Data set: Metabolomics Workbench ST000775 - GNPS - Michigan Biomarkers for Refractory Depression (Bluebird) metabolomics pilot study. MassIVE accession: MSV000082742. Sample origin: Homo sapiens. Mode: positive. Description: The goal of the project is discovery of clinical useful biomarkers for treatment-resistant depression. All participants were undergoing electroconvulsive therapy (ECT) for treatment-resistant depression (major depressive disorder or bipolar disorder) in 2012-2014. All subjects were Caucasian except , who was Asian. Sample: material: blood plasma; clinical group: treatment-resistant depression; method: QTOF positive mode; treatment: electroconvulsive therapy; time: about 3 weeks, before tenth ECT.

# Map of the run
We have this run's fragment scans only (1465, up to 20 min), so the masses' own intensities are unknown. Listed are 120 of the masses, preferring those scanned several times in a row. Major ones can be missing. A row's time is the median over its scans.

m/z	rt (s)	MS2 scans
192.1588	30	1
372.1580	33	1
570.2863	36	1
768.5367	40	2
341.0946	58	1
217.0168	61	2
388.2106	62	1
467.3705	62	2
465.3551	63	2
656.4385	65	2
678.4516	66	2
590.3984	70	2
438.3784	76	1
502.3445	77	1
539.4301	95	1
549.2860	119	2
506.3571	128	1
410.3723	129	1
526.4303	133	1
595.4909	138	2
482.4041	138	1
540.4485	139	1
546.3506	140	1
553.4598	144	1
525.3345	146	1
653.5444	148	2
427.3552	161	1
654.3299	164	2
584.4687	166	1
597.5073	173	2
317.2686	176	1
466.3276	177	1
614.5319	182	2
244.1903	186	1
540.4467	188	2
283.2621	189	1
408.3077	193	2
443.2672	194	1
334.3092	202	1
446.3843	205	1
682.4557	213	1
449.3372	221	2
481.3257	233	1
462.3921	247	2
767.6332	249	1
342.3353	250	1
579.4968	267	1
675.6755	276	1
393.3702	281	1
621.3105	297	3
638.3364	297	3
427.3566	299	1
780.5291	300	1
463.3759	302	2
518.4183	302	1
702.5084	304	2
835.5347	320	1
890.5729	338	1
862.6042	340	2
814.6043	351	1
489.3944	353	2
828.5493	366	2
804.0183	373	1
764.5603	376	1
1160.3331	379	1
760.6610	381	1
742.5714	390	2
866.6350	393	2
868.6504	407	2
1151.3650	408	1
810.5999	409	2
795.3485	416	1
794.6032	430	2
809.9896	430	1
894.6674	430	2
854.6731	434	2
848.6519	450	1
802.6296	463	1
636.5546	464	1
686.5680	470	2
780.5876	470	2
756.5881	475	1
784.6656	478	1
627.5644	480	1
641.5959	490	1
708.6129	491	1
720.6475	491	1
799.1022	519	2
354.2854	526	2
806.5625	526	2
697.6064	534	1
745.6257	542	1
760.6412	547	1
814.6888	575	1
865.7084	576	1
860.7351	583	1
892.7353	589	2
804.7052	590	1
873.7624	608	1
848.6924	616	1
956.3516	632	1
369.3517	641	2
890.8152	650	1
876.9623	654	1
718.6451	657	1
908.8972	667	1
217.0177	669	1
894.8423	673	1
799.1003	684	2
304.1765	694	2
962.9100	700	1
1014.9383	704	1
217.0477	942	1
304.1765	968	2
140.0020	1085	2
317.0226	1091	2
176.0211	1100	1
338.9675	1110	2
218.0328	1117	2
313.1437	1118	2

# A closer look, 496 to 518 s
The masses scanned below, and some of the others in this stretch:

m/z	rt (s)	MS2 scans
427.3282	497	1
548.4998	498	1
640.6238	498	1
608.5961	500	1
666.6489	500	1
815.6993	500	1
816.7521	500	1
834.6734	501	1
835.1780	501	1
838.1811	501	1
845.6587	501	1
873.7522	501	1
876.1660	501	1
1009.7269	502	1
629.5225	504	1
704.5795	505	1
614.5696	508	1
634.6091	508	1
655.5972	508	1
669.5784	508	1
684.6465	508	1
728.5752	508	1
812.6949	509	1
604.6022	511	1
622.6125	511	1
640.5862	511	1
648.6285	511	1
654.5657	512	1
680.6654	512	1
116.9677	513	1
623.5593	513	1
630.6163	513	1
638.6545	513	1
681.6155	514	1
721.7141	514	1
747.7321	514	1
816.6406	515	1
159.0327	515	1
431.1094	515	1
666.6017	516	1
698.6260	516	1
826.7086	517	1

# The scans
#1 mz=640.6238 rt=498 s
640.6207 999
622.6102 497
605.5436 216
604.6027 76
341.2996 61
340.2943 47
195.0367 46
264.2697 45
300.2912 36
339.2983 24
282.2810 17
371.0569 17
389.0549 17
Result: Ion formula probably C40H82NO4+. This scan alone may not settle the call.

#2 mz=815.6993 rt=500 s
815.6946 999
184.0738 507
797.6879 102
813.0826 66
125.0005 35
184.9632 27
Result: Assigned product ions: 797.6879 C47H94N2O5P+, 184.0738 C5H15NO4P+, 125.0005 C2H6O4P+. Level 3: SM 42:1;O2 | C47H95N2O6P | [M+H]+.

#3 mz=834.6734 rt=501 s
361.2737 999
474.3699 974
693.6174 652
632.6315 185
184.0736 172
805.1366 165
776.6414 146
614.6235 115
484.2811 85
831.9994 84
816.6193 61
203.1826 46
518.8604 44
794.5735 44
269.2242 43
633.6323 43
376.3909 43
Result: Probably HexCer 42:1;O2, C48H93NO8, as [M+Na]+. Another ion of the same compound would help confirm this.

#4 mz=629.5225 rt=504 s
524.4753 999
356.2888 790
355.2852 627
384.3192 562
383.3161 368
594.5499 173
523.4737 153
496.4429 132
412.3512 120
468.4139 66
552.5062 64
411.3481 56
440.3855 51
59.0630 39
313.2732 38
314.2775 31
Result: Ion formula probably C39H74KO3+. Another ion of the same compound would help confirm this.

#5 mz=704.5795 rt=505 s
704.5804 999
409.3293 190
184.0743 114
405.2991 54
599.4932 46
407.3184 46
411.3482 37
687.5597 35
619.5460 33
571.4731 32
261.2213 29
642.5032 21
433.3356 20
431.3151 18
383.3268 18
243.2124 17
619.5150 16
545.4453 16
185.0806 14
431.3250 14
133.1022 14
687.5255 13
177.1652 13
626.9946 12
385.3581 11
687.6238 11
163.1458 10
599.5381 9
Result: Assigned ions: 407.3184 C25H43O4+, 405.2991 C25H41O4+. Precursor ion composition C43H78NO6+; no structure assigned.

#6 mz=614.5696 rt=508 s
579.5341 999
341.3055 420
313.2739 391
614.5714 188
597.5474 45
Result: Fragments: 597.5474 C37H73O5+, 579.5341 C37H71O4+, 341.3055 C21H41O3+, 313.2739 C19H37O3+. Level 3: DG 16:0_18:0 | C37H72O5 | [M+NH4]+.

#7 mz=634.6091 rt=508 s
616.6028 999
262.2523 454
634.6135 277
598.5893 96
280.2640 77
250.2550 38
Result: Fragments: 616.6028 C41H78NO2+, 280.2640 C18H34NO+, 262.2523 C18H32N+. C41H80NO3+; most likely C41H79NO3 as [M+H]+. No structure assigned.

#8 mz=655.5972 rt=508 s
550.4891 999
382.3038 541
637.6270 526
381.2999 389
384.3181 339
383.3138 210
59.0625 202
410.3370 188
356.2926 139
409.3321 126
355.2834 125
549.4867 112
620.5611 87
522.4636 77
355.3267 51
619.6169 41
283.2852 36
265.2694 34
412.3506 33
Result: Ion formula probably C39H79N2O5+. Another ion of the same compound would help confirm this.

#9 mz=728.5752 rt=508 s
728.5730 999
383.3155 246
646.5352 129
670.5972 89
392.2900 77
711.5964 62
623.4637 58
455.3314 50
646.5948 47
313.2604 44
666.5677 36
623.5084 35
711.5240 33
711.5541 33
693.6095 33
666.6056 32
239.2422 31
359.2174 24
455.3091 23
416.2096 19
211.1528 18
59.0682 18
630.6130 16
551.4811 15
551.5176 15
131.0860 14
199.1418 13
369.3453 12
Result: Losses from the precursor: NH3 to 711.5541. Low-mass fragments fit 131.0860 C10H11+. No confident formula. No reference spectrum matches.

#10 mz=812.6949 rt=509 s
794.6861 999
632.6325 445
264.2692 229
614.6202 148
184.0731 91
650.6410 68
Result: Fragments: 794.6861 C48H92NO7+, 632.6325 C42H82NO2+, 264.2692 C18H34N+. C48H94NO8+; most likely C48H93NO8 as [M+H]+. No structure assigned.

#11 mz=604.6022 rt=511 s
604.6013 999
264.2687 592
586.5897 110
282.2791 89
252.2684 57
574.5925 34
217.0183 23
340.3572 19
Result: Fragment formulas: 586.5897 C40H76NO+, 282.2791 C18H36NO+, 264.2687 C18H34N+. The ion is C40H78NO2+.

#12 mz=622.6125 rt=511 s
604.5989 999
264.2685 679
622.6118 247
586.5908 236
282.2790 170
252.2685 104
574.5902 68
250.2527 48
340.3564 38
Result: Assigned ions: 586.5908 C40H76NO+, 264.2685 C18H34N+. The fragments point to ceramide: Cer 18:1;O2/22:0, C40H79NO3, [M+H]+.

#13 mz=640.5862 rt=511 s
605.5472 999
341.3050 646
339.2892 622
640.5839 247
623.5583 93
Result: Assigned product ions: 623.5583 C39H75O5+, 341.3050 C21H41O3+, 339.2892 C21H39O3+. Fragments are those of a diacylglycerol. Mass fits DG 18:0_18:1, C39H74O5, as [M+NH4]+.

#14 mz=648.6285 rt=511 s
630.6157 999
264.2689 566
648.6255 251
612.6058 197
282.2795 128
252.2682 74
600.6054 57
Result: Fragments: 630.6157 C42H80NO2+, 612.6058 C42H78NO+, 282.2795 C18H36NO+, 264.2689 C18H34N+. The fragments point to ceramide: Cer 18:1;O2/24:1, C42H81NO3, [M+H]+.

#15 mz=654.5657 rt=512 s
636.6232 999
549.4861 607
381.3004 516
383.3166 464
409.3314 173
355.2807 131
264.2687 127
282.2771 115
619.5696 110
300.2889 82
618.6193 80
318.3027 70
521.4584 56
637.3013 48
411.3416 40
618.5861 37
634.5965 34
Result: Peaks explained: 549.4861 C35H65O4+, 409.3314 C25H45O4+, 383.3166 C23H43O4+, 381.3004 C23H41O4+, 300.2889 C18H38NO2+, 264.2687 C18H34N+. [M+NH4]+ of TG 36:1, C39H72O6 (rule-based lipid annotation). Sum composition; the individual chains are not resolved.

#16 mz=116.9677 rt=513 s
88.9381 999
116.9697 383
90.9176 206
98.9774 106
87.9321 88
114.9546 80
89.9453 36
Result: Reads as inorganic or metal-containing ion.

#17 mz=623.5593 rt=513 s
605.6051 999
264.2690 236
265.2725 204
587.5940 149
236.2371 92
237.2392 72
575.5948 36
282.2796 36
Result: Comes out with scan 13, and together they fit one molecule, C39H74O5, as [M+NH4]+ there and [M+H]+ here. That would make the ion C39H75O5+.

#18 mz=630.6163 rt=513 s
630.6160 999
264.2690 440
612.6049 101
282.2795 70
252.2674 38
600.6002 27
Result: Comes out with scan 14, and together they fit one molecule, C42H81NO3, as [M+H]+ there and [M+H-H2O]+ here. That would make the ion C42H80NO2+.

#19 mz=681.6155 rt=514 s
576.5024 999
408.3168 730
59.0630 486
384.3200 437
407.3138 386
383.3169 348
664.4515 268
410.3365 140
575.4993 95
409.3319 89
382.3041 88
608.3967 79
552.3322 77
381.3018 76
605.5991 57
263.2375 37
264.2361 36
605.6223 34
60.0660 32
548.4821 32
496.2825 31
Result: Ion formula probably C41H81N2O5+. Another ion of the same compound would help confirm this.

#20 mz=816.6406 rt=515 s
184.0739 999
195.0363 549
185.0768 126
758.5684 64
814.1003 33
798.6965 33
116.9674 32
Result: Peaks explained: 758.5684 C42H81NO8P+, 184.0739 C5H15NO4P+. Fragments are those of a phosphatidylcholine. Mass fits PC 38:1, C46H90NO8P, as [M+H]+. Sum composition; the individual chains are not resolved.

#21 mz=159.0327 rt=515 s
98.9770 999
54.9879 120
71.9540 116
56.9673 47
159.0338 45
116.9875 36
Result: Reads as inorganic or metal-containing ion.

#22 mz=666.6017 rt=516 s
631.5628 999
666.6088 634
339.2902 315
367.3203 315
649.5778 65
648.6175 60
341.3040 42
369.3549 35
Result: Fragments: 649.5778 C41H77O5+, 367.3203 C23H43O3+, 341.3040 C21H41O3+, 339.2902 C21H39O3+. Level 3: DG 18:1_20:1 | C41H76O5 | [M+NH4]+.

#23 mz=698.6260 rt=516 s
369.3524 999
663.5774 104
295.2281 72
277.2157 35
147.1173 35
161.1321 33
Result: Candidate ion formulas, none certain: C42H84NO6+ 0.85. Top candidate: [M+NH4]+ of C42H80O6. If C42H84NO6+: assigned ions: 369.3524 C27H45+, 295.2281 C18H31O3+. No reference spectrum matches.

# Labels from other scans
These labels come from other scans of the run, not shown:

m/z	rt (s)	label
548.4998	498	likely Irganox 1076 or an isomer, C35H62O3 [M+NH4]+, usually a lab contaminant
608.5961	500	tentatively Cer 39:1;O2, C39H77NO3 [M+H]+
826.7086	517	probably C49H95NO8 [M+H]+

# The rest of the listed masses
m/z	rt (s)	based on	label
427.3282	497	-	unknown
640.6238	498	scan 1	tentatively C40H82NO4+
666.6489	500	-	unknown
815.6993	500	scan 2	SM 42:1;O2, C47H95N2O6P [M+H]+
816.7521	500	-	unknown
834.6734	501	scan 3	likely HexCer 42:1;O2, C48H93NO8 [M+Na]+
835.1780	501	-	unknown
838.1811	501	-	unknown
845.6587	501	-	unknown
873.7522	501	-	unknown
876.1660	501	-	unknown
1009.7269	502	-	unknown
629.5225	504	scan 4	tentatively C39H74KO3+
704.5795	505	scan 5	C43H78NO6+
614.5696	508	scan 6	DG 16:0_18:0, C37H72O5 [M+NH4]+
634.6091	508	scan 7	probably C41H79NO3 [M+H]+
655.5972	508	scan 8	tentatively C39H79N2O5+
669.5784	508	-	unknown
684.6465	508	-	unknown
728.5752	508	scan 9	unknown
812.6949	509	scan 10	probably C48H93NO8 [M+H]+
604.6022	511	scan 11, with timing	probably [M+H-H2O]+ of the molecule that gives 622.6125 (Cer 18:1;O2/22:0)
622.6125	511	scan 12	Cer 18:1;O2/22:0, C40H79NO3 [M+H]+
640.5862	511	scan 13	DG 18:0_18:1, C39H74O5 [M+NH4]+
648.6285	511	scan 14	Cer 18:1;O2/24:1, C42H81NO3 [M+H]+
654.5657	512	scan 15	TG 36:1, C39H72O6 [M+NH4]+
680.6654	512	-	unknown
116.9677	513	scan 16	probably an inorganic or metal-containing ion
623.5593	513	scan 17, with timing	probably [M+H]+ of the molecule that gives 640.5862 (DG 18:0_18:1)
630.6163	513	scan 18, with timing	probably [M+H-H2O]+ of the molecule that gives 648.6285 (Cer 18:1;O2/24:1)
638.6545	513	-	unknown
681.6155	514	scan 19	tentatively C41H81N2O5+
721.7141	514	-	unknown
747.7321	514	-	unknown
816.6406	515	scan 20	PC 38:1, C46H90NO8P [M+H]+
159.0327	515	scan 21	probably an inorganic or metal-containing ion
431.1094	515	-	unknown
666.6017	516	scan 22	DG 18:1_20:1, C41H76O5 [M+NH4]+
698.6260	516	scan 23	unknown

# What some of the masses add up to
- At 511 s, 2 masses probably come from one molecule, Cer 18:1;O2/22:0 (C40H79NO3): 622.6125 [M+H]+ and 604.6022 [M+H-H2O]+.
- At 511 s, 2 masses probably come from one molecule, DG 18:0_18:1 (C39H74O5): 640.5862 [M+NH4]+ and 623.5593 [M+H]+.
- At 511 s, 2 masses probably come from one molecule, Cer 18:1;O2/24:1 (C42H81NO3): 648.6285 [M+H]+ and 630.6163 [M+H-H2O]+.